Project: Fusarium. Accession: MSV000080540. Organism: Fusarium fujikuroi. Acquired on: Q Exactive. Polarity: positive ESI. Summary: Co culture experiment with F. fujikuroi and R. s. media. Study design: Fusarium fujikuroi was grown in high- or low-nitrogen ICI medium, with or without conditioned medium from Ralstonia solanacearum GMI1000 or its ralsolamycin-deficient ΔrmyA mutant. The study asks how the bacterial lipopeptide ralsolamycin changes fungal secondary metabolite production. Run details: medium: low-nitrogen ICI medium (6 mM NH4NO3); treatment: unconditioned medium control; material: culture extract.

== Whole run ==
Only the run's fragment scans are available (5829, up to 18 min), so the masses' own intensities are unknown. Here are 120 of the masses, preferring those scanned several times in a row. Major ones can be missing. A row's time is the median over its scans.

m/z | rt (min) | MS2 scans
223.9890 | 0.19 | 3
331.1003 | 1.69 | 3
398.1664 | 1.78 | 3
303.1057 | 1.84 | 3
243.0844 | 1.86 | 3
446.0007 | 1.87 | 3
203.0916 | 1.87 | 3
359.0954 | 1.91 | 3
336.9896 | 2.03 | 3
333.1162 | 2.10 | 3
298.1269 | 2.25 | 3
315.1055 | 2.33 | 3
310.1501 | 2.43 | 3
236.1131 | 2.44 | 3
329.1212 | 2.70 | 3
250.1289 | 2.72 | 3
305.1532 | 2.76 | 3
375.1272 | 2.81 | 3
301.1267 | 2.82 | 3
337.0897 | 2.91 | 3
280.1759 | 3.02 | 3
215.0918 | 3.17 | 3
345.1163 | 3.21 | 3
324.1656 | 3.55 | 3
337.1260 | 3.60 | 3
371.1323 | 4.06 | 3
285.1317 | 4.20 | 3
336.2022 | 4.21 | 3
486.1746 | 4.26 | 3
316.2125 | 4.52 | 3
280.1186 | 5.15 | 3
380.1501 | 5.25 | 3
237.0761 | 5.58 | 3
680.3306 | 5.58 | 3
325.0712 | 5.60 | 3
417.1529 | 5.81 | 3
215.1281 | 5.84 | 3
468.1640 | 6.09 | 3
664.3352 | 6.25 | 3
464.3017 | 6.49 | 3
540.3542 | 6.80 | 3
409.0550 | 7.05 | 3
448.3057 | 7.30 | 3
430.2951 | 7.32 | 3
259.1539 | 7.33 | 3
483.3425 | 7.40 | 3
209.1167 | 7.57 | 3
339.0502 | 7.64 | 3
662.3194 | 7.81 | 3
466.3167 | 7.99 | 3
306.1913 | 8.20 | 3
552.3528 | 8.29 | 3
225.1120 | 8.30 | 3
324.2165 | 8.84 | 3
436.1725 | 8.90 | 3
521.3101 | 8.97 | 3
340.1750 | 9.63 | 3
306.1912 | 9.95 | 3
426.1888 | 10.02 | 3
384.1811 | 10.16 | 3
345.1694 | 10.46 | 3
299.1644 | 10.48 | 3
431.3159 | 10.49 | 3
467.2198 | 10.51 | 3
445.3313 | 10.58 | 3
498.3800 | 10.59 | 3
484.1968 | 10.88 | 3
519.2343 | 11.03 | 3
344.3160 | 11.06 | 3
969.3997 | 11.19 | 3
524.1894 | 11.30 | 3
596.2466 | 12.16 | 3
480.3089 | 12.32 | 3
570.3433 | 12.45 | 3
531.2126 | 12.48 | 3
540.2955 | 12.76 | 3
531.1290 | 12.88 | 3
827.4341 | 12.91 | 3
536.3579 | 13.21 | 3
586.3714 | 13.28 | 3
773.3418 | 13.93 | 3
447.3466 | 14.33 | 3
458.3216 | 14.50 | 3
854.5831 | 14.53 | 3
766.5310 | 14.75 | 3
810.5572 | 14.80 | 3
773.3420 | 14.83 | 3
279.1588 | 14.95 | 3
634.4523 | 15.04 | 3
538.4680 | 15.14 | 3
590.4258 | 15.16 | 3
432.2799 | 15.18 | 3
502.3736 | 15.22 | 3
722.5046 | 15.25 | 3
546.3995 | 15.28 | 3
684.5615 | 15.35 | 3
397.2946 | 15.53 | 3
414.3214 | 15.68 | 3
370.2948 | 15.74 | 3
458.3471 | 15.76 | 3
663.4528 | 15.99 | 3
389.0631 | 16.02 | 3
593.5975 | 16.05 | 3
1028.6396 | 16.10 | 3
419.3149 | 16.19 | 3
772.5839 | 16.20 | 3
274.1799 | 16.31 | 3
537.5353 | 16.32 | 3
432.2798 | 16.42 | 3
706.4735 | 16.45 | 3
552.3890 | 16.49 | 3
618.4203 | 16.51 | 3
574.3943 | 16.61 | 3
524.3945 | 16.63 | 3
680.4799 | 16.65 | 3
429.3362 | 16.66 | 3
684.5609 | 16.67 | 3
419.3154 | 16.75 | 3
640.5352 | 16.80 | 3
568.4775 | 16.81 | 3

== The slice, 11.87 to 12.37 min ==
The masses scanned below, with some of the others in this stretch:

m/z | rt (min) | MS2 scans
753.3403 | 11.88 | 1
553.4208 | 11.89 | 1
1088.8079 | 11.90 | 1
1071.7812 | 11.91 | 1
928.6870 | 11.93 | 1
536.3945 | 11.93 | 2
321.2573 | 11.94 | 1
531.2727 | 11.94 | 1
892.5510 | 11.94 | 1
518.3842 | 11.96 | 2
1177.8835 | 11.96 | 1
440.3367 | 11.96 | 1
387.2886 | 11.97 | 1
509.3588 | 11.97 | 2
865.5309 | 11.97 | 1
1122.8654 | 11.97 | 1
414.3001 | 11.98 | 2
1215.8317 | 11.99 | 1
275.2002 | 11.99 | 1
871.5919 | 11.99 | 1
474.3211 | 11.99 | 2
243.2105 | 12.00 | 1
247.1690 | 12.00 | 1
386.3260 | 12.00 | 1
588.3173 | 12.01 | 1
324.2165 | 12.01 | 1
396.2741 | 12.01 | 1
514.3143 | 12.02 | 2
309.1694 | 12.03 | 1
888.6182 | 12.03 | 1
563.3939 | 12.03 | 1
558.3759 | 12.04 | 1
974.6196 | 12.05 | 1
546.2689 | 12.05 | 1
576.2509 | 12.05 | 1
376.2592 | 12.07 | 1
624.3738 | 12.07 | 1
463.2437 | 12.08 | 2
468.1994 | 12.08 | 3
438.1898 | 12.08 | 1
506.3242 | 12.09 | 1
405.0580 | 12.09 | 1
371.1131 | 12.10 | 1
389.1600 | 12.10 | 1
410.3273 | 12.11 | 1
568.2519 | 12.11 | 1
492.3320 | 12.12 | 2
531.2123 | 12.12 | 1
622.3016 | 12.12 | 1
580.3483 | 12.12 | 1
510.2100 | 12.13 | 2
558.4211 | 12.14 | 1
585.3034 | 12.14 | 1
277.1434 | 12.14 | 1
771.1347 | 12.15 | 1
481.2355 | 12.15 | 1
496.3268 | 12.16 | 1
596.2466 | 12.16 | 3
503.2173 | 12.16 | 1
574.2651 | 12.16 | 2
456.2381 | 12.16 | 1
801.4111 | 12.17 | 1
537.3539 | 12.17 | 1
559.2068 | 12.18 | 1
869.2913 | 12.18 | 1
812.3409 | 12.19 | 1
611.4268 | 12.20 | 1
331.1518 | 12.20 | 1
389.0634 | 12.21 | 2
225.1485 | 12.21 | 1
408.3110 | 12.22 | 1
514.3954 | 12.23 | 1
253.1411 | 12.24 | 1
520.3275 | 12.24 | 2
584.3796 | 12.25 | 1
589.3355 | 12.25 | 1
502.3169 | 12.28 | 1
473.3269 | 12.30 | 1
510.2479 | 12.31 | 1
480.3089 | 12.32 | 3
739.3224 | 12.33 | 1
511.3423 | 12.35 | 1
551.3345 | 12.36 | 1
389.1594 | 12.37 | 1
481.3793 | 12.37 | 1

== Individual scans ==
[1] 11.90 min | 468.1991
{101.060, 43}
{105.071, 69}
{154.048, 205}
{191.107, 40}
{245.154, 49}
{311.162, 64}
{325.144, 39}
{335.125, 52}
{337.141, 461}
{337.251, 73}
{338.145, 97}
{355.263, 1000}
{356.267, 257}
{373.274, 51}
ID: Ion formula probably C24H31NNaO7+. A better scan would help confirm this. Some main peaks are unassigned, so the spectrum may be mixed.

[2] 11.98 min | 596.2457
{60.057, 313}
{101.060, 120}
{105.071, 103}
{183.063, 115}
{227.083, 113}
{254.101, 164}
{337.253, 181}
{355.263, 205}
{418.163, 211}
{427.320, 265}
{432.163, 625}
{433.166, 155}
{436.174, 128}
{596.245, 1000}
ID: By mass alone: 105.071 C8H9+, 101.060 C5H9O2+.

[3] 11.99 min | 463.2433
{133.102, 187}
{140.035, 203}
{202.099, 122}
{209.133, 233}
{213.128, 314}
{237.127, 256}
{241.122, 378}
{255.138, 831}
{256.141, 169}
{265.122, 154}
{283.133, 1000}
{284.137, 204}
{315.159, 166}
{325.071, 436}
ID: Ion formula probably C24H35N2O7+.
Peak assignments: m/z 133.102 C10H13+ | m/z 140.035 C6H6NO3+ | m/z 202.099 C13H14O2+• | m/z 209.133 C16H17+ | m/z 213.128 C15H17O+ | m/z 237.127 C17H17O+ | m/z 241.122 C16H17O2+ | m/z 255.138 C17H19O2+ | m/z 283.133 C18H19O3+ | m/z 315.159 C19H23O4+

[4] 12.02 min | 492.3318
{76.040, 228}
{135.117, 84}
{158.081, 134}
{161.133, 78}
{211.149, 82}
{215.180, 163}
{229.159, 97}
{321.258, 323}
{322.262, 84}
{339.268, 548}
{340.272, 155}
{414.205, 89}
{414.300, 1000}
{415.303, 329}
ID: Likely formula C28H45NO6 ([M+H]+, ion C28H46NO6+). Likely class: Steroids and steroid derivatives.
Peak assignments: m/z 76.040 C2H6NO2+ | m/z 135.117 C10H15+ | m/z 158.081 C7H12NO3+ | m/z 161.133 C12H17+ | m/z 211.149 C16H19+ | m/z 215.180 C16H23+ | m/z 229.159 C16H21O+ | m/z 339.268 C24H35O+ | m/z 414.300 C26H40NO3+ (C2H6O3 lost)

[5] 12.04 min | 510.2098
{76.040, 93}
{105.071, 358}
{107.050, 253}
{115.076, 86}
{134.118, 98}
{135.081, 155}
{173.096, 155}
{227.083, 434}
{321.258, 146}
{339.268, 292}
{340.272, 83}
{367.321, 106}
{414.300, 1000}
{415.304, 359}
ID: Ion formula probably C26H33NNaO8+. This ion alone may not settle the call. Some main peaks are unassigned, so the spectrum may be mixed.

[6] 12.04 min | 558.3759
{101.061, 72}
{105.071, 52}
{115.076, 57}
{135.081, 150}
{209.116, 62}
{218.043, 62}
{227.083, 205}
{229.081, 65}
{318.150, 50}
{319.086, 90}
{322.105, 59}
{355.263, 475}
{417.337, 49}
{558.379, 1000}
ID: Likely formula C31H53NO6 ([M+Na]+, ion C31H53NNaO6+). Likely class: Steroids and steroid derivatives. This ion alone may not settle the call.
Peak assignments: m/z 101.061 C5H9O2+ | m/z 105.071 C8H9+ | m/z 115.076 C6H11O2+ | m/z 135.081 C9H11O+ | m/z 209.116 C10H18NaO3+ | m/z 218.043 C9H9NNaO4+ | m/z 558.379 C31H53NNaO6+ (precursor)

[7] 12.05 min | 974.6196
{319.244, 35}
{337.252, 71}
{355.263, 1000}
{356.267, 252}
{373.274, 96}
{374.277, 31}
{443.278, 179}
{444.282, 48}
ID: Likely formula C27H42O7 ([2M+NH4]+, ion C54H88NO14+). This ion alone may not settle the call.
Peak assignments: m/z 337.252 C24H33O+ | m/z 355.263 C24H35O2+ | m/z 373.274 C24H37O3+ | m/z 443.278 C27H39O5+

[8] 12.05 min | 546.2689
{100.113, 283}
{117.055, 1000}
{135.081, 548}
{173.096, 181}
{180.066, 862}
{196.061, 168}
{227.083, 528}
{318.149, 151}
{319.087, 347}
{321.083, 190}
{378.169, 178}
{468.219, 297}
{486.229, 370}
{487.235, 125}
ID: Ion formula probably C29H40NO9+.
Peak assignments: m/z 100.113 C6H14N+ | m/z 117.055 C5H9O3+ | m/z 135.081 C9H11O+ | m/z 173.096 C12H13O+ | m/z 180.066 C9H10NO3+ | m/z 196.061 C9H10NO4+ | m/z 318.149 C18H22O5+• | m/z 378.169 C20H26O7+•

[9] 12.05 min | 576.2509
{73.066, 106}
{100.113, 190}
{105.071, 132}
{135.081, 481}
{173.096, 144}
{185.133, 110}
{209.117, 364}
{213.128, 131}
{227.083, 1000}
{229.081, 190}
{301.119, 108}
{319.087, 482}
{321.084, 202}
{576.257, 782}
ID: By mass alone: 135.081 C9H11O+, 105.071 C8H9+, 100.113 C6H14N+, 73.066 C4H9O+.

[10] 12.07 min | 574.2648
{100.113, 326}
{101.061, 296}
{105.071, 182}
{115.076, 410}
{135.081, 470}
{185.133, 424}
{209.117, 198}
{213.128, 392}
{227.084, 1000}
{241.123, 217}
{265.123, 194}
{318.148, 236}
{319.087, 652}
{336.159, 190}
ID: Likely formula C30H39NO10 ([M+H]+, ion C30H40NO10+). A better scan would help confirm this.
Peak assignments: m/z 100.113 C6H14N+ | m/z 101.061 C5H9O2+ | m/z 105.071 C8H9+ | m/z 115.076 C6H11O2+ | m/z 135.081 C9H11O+ | m/z 185.133 C14H17+ | m/z 209.117 C12H17O3+ | m/z 213.128 C15H17O+ | m/z 241.123 C16H17O2+ | m/z 265.123 C18H17O2+ | m/z 318.148 C18H22O5+• | m/z 336.159 C21H22NO3+

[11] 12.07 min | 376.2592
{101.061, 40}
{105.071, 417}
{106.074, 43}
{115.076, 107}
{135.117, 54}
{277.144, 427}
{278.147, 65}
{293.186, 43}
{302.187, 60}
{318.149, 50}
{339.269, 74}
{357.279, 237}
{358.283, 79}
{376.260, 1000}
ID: Likely formula C21H33N3O3 ([M+H]+, ion C21H34N3O3+).
Peak assignments: m/z 101.061 C5H9O2+ | m/z 105.071 C8H9+ | m/z 115.076 C6H11O2+ | m/z 135.117 C10H15+ | m/z 277.144 C14H19N3O3+• | m/z 293.186 C16H25N2O3+ (C5H9N lost) | m/z 302.187 C17H24N3O2+ (C4H10O lost) | m/z 376.260 C21H34N3O3+ (precursor)
Chance of each structure for C21H33N3O3 [M+H]+: CC(C)(C)C(=O)Nc1cc(NC(=O)C(C)(C)C)cc(NC(=O)C(C)(C)C)c1: 0.27 | not listed: 0.73

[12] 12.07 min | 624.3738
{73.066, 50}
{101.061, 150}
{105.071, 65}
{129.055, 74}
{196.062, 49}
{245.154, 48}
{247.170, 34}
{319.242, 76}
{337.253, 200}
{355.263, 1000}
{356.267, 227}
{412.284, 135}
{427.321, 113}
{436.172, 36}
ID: Ion formula probably C33H54NO10+.
Peak assignments: m/z 73.066 C4H9O+ | m/z 101.061 C5H9O2+ | m/z 105.071 C8H9+ | m/z 129.055 C6H9O3+ | m/z 196.062 C9H10NO4+ | m/z 245.154 C16H21O2+ | m/z 319.242 C24H31+ | m/z 337.253 C24H33O+ | m/z 355.263 C24H35O2+ | m/z 412.284 C26H38NO3+ | m/z 427.321 C28H43O3+

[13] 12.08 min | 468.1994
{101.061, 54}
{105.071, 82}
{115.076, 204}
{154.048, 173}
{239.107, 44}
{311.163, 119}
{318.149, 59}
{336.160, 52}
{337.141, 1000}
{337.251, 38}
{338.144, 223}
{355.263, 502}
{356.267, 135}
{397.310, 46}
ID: Likely formula C24H31NO7 ([M+Na]+, ion C24H31NNaO7+).
Peak assignments: m/z 101.061 C5H9O2+ | m/z 105.071 C8H9+ | m/z 115.076 C6H11O2+ | m/z 154.048 C5H9NNaO3+ | m/z 239.107 C16H15O2+ | m/z 311.163 C18H24NaO3+ | m/z 318.149 C21H20NO2+ | m/z 337.141 C19H22NaO4+

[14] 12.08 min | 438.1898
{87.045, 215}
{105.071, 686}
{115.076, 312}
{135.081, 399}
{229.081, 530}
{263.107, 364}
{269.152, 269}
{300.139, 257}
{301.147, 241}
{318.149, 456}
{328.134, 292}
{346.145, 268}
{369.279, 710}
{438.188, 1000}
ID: By mass alone: 135.081 C9H11O+, 115.076 C6H11O2+, 105.071 C8H9+, 87.045 C4H7O2+.

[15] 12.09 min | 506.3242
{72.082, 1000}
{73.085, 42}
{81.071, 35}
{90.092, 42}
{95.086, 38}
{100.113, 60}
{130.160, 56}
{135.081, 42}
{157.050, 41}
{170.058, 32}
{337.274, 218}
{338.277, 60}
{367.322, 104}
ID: Likely formula C25H48NO7P ([M+H]+, ion C25H49NO7P+). Likely class: Glycerophospholipids.
Peak assignments: m/z 72.082 C4H10N+ | m/z 90.092 C4H12NO+ | m/z 100.113 C6H14N+ | m/z 130.160 C8H20N+ | m/z 135.081 C9H11O+ | m/z 157.050 C7H9O4+ | m/z 337.274 C21H37O3+ | m/z 367.322 C23H43O3+
Chance of each structure for C25H48NO7P [M+H]+: CCCCCC=CCC=CCCCCCCCC(=O)OC(CO)COP(=O)(O)OCCN(C)C: 0.14 | CCCCCC=CCC=CCCCCCCCC(=O)OCC(O)COP(=O)(O)OCCN(C)C (in silico): 0.10 | not listed: 0.76

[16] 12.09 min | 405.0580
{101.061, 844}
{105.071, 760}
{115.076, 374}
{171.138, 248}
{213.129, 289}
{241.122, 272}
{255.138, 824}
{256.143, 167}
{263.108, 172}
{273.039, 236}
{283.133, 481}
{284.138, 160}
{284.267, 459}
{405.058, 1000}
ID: Ion formula probably C20H14NaO8+. A better scan would help confirm this. Some main peaks are unassigned, so the spectrum may be mixed.

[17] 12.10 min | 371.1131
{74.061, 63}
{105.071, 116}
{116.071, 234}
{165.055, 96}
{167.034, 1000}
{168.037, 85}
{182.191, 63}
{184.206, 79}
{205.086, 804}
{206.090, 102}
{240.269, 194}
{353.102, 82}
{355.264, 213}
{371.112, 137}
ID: Likely formula C20H18O7 ([M+H]+, ion C20H19O7+).
Peak assignments: m/z 105.071 C8H9+ | m/z 165.055 C9H9O3+ | m/z 167.034 C8H7O4+ | m/z 205.086 C12H13O3+ | m/z 353.102 C20H17O6+ (H2O lost) | m/z 371.112 C20H19O7+ (precursor)

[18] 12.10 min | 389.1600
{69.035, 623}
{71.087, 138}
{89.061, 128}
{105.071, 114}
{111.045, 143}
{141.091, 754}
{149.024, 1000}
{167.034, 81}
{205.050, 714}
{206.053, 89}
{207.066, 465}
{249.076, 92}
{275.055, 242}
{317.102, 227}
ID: Tentative formulas, best first: C21H25O7+, score 0.70. If right, neutral C21H24O7, [M+H]+. Assuming C21H25O7+: fragment formulas: 317.102 C17H17O6+, 275.055 C14H11O6+, 249.076 C13H13O5+, 207.066 C11H11O4+, 205.050 C11H9O4+, 167.034 C8H7O4+, 149.024 C8H5O3+, 141.091 C8H13O2+, 111.045 C6H7O2+, 105.071 C8H9+, 89.061 C4H9O2+, 71.087 C5H11+, 69.035 C4H5O+.

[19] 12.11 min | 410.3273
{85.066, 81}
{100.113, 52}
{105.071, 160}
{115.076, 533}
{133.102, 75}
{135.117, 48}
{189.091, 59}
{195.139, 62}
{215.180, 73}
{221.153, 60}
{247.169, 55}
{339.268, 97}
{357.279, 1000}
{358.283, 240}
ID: Composition C24H44NO4+; not identified further. Likely class: Steroids and steroid derivatives.
Peak assignments: m/z 85.066 C5H9O+ | m/z 105.071 C8H9+ | m/z 115.076 C6H11O2+ | m/z 133.102 C10H13+ | m/z 135.117 C10H15+ | m/z 189.091 C12H13O2+ | m/z 195.139 C12H19O2+ | m/z 215.180 C16H23+ | m/z 221.153 C14H21O2+ | m/z 339.268 C24H35O+ | m/z 357.279 C24H37O2+ (2 H2O + NH3 lost)

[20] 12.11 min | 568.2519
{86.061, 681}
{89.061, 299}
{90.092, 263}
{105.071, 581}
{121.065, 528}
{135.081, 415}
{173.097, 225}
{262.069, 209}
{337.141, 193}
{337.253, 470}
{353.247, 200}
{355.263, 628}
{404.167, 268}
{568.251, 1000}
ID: By mass alone: 135.081 C9H11O+, 121.065 C8H9O+, 105.071 C8H9+, 90.092 C4H12NO+, 89.061 C4H9O2+, 86.061 C4H8NO+. Often a marker: 89.061 (polyethylene glycol unit); isomers are possible. Tentative formulas, best first: C24H43NO12P+, score 0.24.

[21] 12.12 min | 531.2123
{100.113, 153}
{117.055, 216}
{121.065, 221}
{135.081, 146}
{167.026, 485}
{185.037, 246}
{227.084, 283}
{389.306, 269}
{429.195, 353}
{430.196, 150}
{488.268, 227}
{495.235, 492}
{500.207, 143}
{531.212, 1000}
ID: Ion formula probably C27H37ClNaO7+. This ion alone may not settle the call.
Peak assignments: m/z 117.055 C5H9O3+ | m/z 121.065 C8H9O+ | m/z 135.081 C9H11O+ | m/z 167.026 C9H8ClO+ | m/z 495.235 C27H36NaO7+ (HCl lost) | m/z 531.212 C27H37ClNaO7+ (precursor)

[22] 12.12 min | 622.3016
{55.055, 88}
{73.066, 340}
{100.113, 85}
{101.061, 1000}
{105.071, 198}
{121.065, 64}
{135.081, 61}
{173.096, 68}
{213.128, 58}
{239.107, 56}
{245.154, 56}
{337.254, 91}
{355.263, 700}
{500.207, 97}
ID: By mass alone: 135.081 C9H11O+, 105.071 C8H9+, 101.061 C5H9O2+, 100.113 C6H14N+, 73.066 C4H9O+. Tentative formulas, best first: C35H44NO9+, score 0.35.

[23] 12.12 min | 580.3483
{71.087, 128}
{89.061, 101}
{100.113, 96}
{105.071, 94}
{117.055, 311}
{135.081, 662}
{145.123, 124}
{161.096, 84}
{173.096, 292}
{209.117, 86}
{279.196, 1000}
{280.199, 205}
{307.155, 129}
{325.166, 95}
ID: By mass alone: 135.081 C9H11O+, 117.055 C5H9O3+, 105.071 C8H9+, 100.113 C6H14N+, 89.061 C4H9O2+.

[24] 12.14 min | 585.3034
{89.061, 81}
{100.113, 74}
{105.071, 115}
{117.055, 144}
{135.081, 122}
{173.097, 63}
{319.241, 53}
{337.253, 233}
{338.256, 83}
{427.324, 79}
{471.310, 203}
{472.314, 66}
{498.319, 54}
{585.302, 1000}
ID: By mass alone: 135.081 C9H11O+, 117.055 C5H9O3+, 105.071 C8H9+, 100.113 C6H14N+, 89.061 C4H9O2+. Often a marker: 89.061 (polyethylene glycol unit); isomers are possible.

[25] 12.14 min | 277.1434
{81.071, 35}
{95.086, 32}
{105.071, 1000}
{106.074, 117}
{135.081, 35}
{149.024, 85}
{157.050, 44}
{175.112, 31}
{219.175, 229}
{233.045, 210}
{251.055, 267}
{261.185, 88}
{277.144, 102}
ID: Ion formula probably C16H21O4+.
Peak assignments: m/z 105.071 C8H9+ | m/z 149.024 C8H5O3+ | m/z 157.050 C7H9O4+ | m/z 277.144 C16H21O4+ (precursor)

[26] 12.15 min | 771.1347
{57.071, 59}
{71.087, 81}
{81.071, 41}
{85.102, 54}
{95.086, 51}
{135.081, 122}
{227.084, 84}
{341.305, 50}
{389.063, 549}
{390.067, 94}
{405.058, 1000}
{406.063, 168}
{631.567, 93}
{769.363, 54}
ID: By mass alone: 135.081 C9H11O+, 95.086 C7H11+, 85.102 C6H13+, 71.087 C5H11+.

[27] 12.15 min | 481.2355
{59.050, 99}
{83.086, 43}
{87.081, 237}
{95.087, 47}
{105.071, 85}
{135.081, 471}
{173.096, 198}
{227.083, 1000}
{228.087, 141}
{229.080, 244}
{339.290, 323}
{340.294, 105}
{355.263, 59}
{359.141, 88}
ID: Likely formula C26H37ClO6 ([M+H]+, ion C26H38ClO6+). Likely class: Benzene and substituted derivatives.
Peak assignments: m/z 59.050 C3H7O+ | m/z 83.086 C6H11+ | m/z 87.081 C5H11O+ | m/z 95.087 C7H11+ | m/z 105.071 C8H9+ | m/z 135.081 C9H11O+ | m/z 173.096 C12H13O+ | m/z 227.083 C12H16ClO2+ | m/z 355.263 C24H35O2+

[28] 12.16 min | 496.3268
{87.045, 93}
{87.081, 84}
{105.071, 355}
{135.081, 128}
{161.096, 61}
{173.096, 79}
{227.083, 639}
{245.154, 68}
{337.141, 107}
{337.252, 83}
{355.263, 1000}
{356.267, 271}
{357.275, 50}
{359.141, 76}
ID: Tentatively CC(=O)C(=O)OC1CCC2(C)C(C1)CC(O)C1C2CC(O)C2(C)C(C(C)CCC(=O)O)CCC12 or a related isomer (C27H42O7, [M+NH4]+). Likely class: Steroids and steroid derivatives.
Peak assignments: m/z 87.045 C4H7O2+ | m/z 87.081 C5H11O+ | m/z 105.071 C8H9+ | m/z 135.081 C9H11O+ | m/z 161.096 C11H13O+ | m/z 173.096 C12H13O+ | m/z 245.154 C16H21O2+ | m/z 337.252 C24H33O+ | m/z 355.263 C24H35O2+
Chance of each structure for C27H42O7 [M+NH4]+: CC(=O)C(=O)OC1CCC2(C)C(C1)CC(O)C1C2CC(O)C2(C)C(C(C)CCC(=O)O)CCC12: 0.35 | COC(=O)CCC(C)C1CCC2C3C(OC=O)CC4CC(O)CCC4(C)C3CC(OC=O)C12C: 0.03 | not listed: 0.62

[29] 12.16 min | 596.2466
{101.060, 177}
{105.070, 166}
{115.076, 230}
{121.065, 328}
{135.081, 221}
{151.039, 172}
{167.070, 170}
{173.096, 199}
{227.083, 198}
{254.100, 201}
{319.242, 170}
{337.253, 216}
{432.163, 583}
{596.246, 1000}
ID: By mass alone: 121.065 C8H9O+, 115.076 C6H11O2+, 105.070 C8H9+, 101.060 C5H9O2+. Tentative formulas, best first: C25H43NO13P+, score 0.22; C30H39NNaO10+, score 0.08.

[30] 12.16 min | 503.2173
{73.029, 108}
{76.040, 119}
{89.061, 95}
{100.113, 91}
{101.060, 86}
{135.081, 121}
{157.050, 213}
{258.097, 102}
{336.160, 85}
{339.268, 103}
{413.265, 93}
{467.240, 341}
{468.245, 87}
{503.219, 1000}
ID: Comes out with scan 27, and together they fit one molecule, C26H37ClO6, as [M+H]+ there and [M+Na]+ here. So this ion is probably C26H37ClNaO6+.
Peak assignments: m/z 73.029 C3H5O2+ | m/z 101.060 C5H9O2+ | m/z 135.081 C9H11O+ | m/z 157.050 C7H9O4+ | m/z 339.268 C22H36NaO+ | m/z 467.240 C26H36NaO6+ (HCl lost) | m/z 503.219 C26H37ClNaO6+ (precursor)

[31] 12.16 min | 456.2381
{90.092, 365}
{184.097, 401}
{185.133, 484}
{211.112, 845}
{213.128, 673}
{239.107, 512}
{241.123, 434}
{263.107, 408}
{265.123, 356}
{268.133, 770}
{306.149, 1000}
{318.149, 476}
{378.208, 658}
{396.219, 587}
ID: Ion formula probably C26H34NO6+.
Peak assignments: m/z 90.092 C4H12NO+ | m/z 184.097 C9H14NO3+ | m/z 185.133 C14H17+ | m/z 211.112 C15H15O+ | m/z 213.128 C15H17O+ | m/z 239.107 C16H15O2+ | m/z 241.123 C16H17O2+ | m/z 263.107 C18H15O2+ | m/z 265.123 C18H17O2+ | m/z 268.133 C17H18NO2+ | m/z 306.149 C20H20NO2+ | m/z 378.208 C24H28NO3+ (C2H6O3 lost) | m/z 396.219 C24H30NO4+ (C2H4O2 lost)
Chance of each structure for C26H33NO6 [M+H]+: Erythroskyrin, CC1CC2OC(C=CC=CC=CC=CC=CC(O)=C3C(=O)C(C(C)C)N(C)C3=O)C(O)C2O1: 0.18 | CCC12C=C(C)C3C(C)C(C4CCC(O)C(C)O4)C4=CC(=O)C=C(O1)C43NC(=O)C(C)=C2O: 0.04 | not listed: 0.78

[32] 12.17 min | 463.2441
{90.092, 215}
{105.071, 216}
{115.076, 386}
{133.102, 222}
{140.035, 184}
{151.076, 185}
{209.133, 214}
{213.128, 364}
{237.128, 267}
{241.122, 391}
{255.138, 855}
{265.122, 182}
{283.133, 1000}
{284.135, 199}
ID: Ion formula probably C24H35N2O7+.
Peak assignments: m/z 90.092 C4H12NO+ | m/z 105.071 C8H9+ | m/z 115.076 C6H11O2+ | m/z 133.102 C10H13+ | m/z 140.035 C6H6NO3+ | m/z 151.076 C9H11O2+ | m/z 209.133 C16H17+ | m/z 213.128 C15H17O+ | m/z 237.128 C17H17O+ | m/z 241.122 C16H17O2+ | m/z 255.138 C17H19O2+ | m/z 283.133 C18H19O3+

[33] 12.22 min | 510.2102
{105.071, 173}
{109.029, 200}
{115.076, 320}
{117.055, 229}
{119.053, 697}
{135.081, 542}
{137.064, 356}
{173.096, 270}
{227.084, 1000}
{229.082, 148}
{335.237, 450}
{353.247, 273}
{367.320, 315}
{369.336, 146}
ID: Likely formula C26H33NO8 ([M+Na]+, ion C26H33NNaO8+). This ion alone may not settle the call.
Peak assignments: m/z 105.071 C8H9+ | m/z 109.029 C6H5O2+ | m/z 115.076 C6H11O2+ | m/z 117.055 C5H9O3+ | m/z 135.081 C9H11O+ | m/z 173.096 C12H13O+ | m/z 335.237 C24H31O+ | m/z 353.247 C24H33O2+

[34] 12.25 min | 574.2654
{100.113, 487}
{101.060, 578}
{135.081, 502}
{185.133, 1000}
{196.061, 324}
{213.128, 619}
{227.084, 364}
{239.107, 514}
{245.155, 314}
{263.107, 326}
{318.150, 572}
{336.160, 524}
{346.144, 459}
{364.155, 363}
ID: Likely formula C30H39NO10 ([M+H]+, ion C30H40NO10+).
Peak assignments: m/z 100.113 C6H14N+ | m/z 101.060 C5H9O2+ | m/z 135.081 C9H11O+ | m/z 185.133 C14H17+ | m/z 196.061 C9H10NO4+ | m/z 213.128 C15H17O+ | m/z 239.107 C16H15O2+ | m/z 245.155 C16H21O2+ | m/z 263.107 C18H15O2+ | m/z 318.150 C21H20NO2+ | m/z 336.160 C21H22NO3+ | m/z 364.155 C22H22NO4+

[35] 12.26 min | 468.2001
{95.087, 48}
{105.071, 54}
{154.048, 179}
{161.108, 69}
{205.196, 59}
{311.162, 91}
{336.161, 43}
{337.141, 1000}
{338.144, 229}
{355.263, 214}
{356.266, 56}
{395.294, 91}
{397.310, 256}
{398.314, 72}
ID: Likely formula C24H31NO7 ([M+Na]+, ion C24H31NNaO7+). A better scan would help confirm this.
Peak assignments: m/z 95.087 C7H11+ | m/z 105.071 C8H9+ | m/z 154.048 C5H9NNaO3+ | m/z 205.196 C15H25+ | m/z 311.162 C18H24NaO3+ | m/z 336.161 C21H22NO3+ | m/z 337.141 C19H22NaO4+

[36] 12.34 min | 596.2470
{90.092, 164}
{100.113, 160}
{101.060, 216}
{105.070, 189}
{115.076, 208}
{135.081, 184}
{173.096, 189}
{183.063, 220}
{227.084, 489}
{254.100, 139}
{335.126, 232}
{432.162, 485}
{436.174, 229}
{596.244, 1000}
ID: By mass alone: 135.081 C9H11O+, 105.070 C8H9+, 101.060 C5H9O2+, 100.113 C6H14N+, 90.092 C4H12NO+. Tentative formulas, best first: C30H39NNaO10+, score 0.09.

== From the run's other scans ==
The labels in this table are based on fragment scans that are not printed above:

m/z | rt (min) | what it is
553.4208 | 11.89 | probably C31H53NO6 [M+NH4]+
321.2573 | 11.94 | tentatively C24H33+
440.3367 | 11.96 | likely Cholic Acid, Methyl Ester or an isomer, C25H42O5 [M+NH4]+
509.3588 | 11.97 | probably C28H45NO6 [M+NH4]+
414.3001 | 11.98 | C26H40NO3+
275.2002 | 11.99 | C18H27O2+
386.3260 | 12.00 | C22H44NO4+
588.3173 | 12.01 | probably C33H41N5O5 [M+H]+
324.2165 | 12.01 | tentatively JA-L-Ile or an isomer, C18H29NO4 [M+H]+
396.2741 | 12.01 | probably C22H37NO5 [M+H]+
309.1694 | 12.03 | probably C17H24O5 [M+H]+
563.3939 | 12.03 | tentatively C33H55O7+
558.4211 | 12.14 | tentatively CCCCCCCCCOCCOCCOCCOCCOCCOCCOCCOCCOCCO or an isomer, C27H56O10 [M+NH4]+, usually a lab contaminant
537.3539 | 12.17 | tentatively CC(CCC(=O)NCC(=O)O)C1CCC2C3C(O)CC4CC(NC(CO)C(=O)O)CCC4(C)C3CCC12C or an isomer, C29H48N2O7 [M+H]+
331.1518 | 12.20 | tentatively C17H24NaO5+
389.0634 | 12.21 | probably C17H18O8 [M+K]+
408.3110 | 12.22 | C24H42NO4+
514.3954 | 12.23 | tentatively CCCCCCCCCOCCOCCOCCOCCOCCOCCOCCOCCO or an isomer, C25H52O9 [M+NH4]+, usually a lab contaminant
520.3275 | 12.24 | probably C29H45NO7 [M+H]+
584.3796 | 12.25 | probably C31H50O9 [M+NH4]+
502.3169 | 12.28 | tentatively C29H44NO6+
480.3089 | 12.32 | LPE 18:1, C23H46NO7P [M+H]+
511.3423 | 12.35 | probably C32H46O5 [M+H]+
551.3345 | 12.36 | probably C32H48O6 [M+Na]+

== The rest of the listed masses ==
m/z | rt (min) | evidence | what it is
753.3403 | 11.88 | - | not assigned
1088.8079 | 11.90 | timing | probably [2M+NH4]+ of the molecule that gives 553.4208 (C31H53NO6)
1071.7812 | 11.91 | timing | probably [2M+H]+ of the molecule that gives 553.4208 (C31H53NO6)
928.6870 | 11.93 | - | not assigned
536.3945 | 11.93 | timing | probably [M+H]+ of the molecule that gives 553.4208 (C31H53NO6)
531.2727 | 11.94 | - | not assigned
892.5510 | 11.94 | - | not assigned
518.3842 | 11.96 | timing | probably [M+H-H2O]+ of the molecule that gives 553.4208 (C31H53NO6)
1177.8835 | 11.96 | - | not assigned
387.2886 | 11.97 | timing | probably [M+H-2H2O]+ of the molecule that gives 440.3367 (likely Cholic Acid, Methyl Ester or an isomer)
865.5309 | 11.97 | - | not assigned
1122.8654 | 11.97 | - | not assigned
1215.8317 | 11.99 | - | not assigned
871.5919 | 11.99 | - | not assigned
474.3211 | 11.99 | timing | probably [M+H-H2O]+ of the molecule that gives 509.3588 (C28H45NO6)
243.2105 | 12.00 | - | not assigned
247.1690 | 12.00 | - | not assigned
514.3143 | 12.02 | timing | probably [M+Na]+ of the molecule that gives 509.3588 (C28H45NO6)
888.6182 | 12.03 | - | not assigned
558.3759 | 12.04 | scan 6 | probably C31H53NO6 [M+Na]+
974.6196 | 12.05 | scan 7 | probably C27H42O7 [2M+NH4]+
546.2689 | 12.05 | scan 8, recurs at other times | tentatively C29H40NO9+ (perhaps background, or a peak's tail)
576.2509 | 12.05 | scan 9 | not assigned
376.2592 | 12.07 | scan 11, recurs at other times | probably C21H33N3O3 [M+H]+ (perhaps background, or a peak's tail)
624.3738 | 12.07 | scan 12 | tentatively C33H54NO10+
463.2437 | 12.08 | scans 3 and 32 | tentatively C24H35N2O7+
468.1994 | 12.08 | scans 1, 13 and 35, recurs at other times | probably C24H31NO7 [M+Na]+ (perhaps background, or a peak's tail)
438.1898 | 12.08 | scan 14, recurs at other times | not assigned (perhaps background, or a peak's tail)
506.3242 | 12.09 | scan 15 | probably C25H48NO7P [M+H]+
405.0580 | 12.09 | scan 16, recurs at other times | tentatively C20H14NaO8+ (the spectrum may be mixed) (perhaps background, or a peak's tail)
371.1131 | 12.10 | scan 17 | probably C20H18O7 [M+H]+
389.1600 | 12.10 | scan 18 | not assigned
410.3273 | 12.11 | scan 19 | C24H44NO4+
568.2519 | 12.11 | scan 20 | not assigned
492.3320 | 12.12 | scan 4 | probably C28H45NO6 [M+H]+
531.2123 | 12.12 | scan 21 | tentatively C27H37ClNaO7+
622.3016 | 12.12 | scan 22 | not assigned
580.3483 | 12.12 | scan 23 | not assigned
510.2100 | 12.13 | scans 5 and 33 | probably C26H33NO8 [M+Na]+
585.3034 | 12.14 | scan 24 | not assigned
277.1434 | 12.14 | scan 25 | tentatively C16H21O4+
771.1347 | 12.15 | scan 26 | not assigned
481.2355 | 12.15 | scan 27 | probably C26H37ClO6 [M+H]+
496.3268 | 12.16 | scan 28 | tentatively CC(=O)C(=O)OC1CCC2(C)C(C1)CC(O)C1C2CC(O)C2(C)C(C(C)CCC(=O)O)CCC12 or an isomer, C27H42O7 [M+NH4]+
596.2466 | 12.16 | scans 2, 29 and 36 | not assigned
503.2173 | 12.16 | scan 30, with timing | probably [M+Na]+ of the molecule that gives 481.2355 (C26H37ClO6)
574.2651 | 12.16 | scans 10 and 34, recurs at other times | probably C30H39NO10 [M+H]+ (perhaps background, or a peak's tail)
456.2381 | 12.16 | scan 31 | tentatively C26H34NO6+
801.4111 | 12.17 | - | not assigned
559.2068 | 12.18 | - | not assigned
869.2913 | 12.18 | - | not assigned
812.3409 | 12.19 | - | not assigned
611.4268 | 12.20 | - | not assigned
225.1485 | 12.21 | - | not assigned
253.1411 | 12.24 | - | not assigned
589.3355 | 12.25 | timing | probably [M+Na]+ of the molecule that gives 584.3796 (C31H50O9)
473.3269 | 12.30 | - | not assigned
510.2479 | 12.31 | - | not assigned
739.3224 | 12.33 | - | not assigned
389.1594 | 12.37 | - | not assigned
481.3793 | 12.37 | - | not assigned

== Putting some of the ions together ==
- At 11.89 min, 5 masses probably come from one molecule, C31H53NO6: 553.4208 [M+NH4]+, 536.3945 [M+H]+, 518.3842 [M+H-H2O]+, 1071.7812 [2M+H]+ and 1088.8079 [2M+NH4]+.
- At 11.96 min, 2 masses probably come from one molecule, likely Cholic Acid, Methyl Ester or an isomer (C25H42O5): 440.3367 [M+NH4]+ and 387.2886 [M+H-2H2O]+.
- At 11.97 min, 3 masses probably come from one molecule, C28H45NO6: 509.3588 [M+NH4]+, 514.3143 [M+Na]+ and 474.3211 [M+H-H2O]+.
- At 12.15 min, 2 masses probably come from one molecule, C26H37ClO6: 481.2355 [M+H]+ and 503.2173 [M+Na]+.
- At 12.25 min, 2 masses probably come from one molecule, C31H50O9: 584.3796 [M+NH4]+ and 589.3355 [M+Na]+.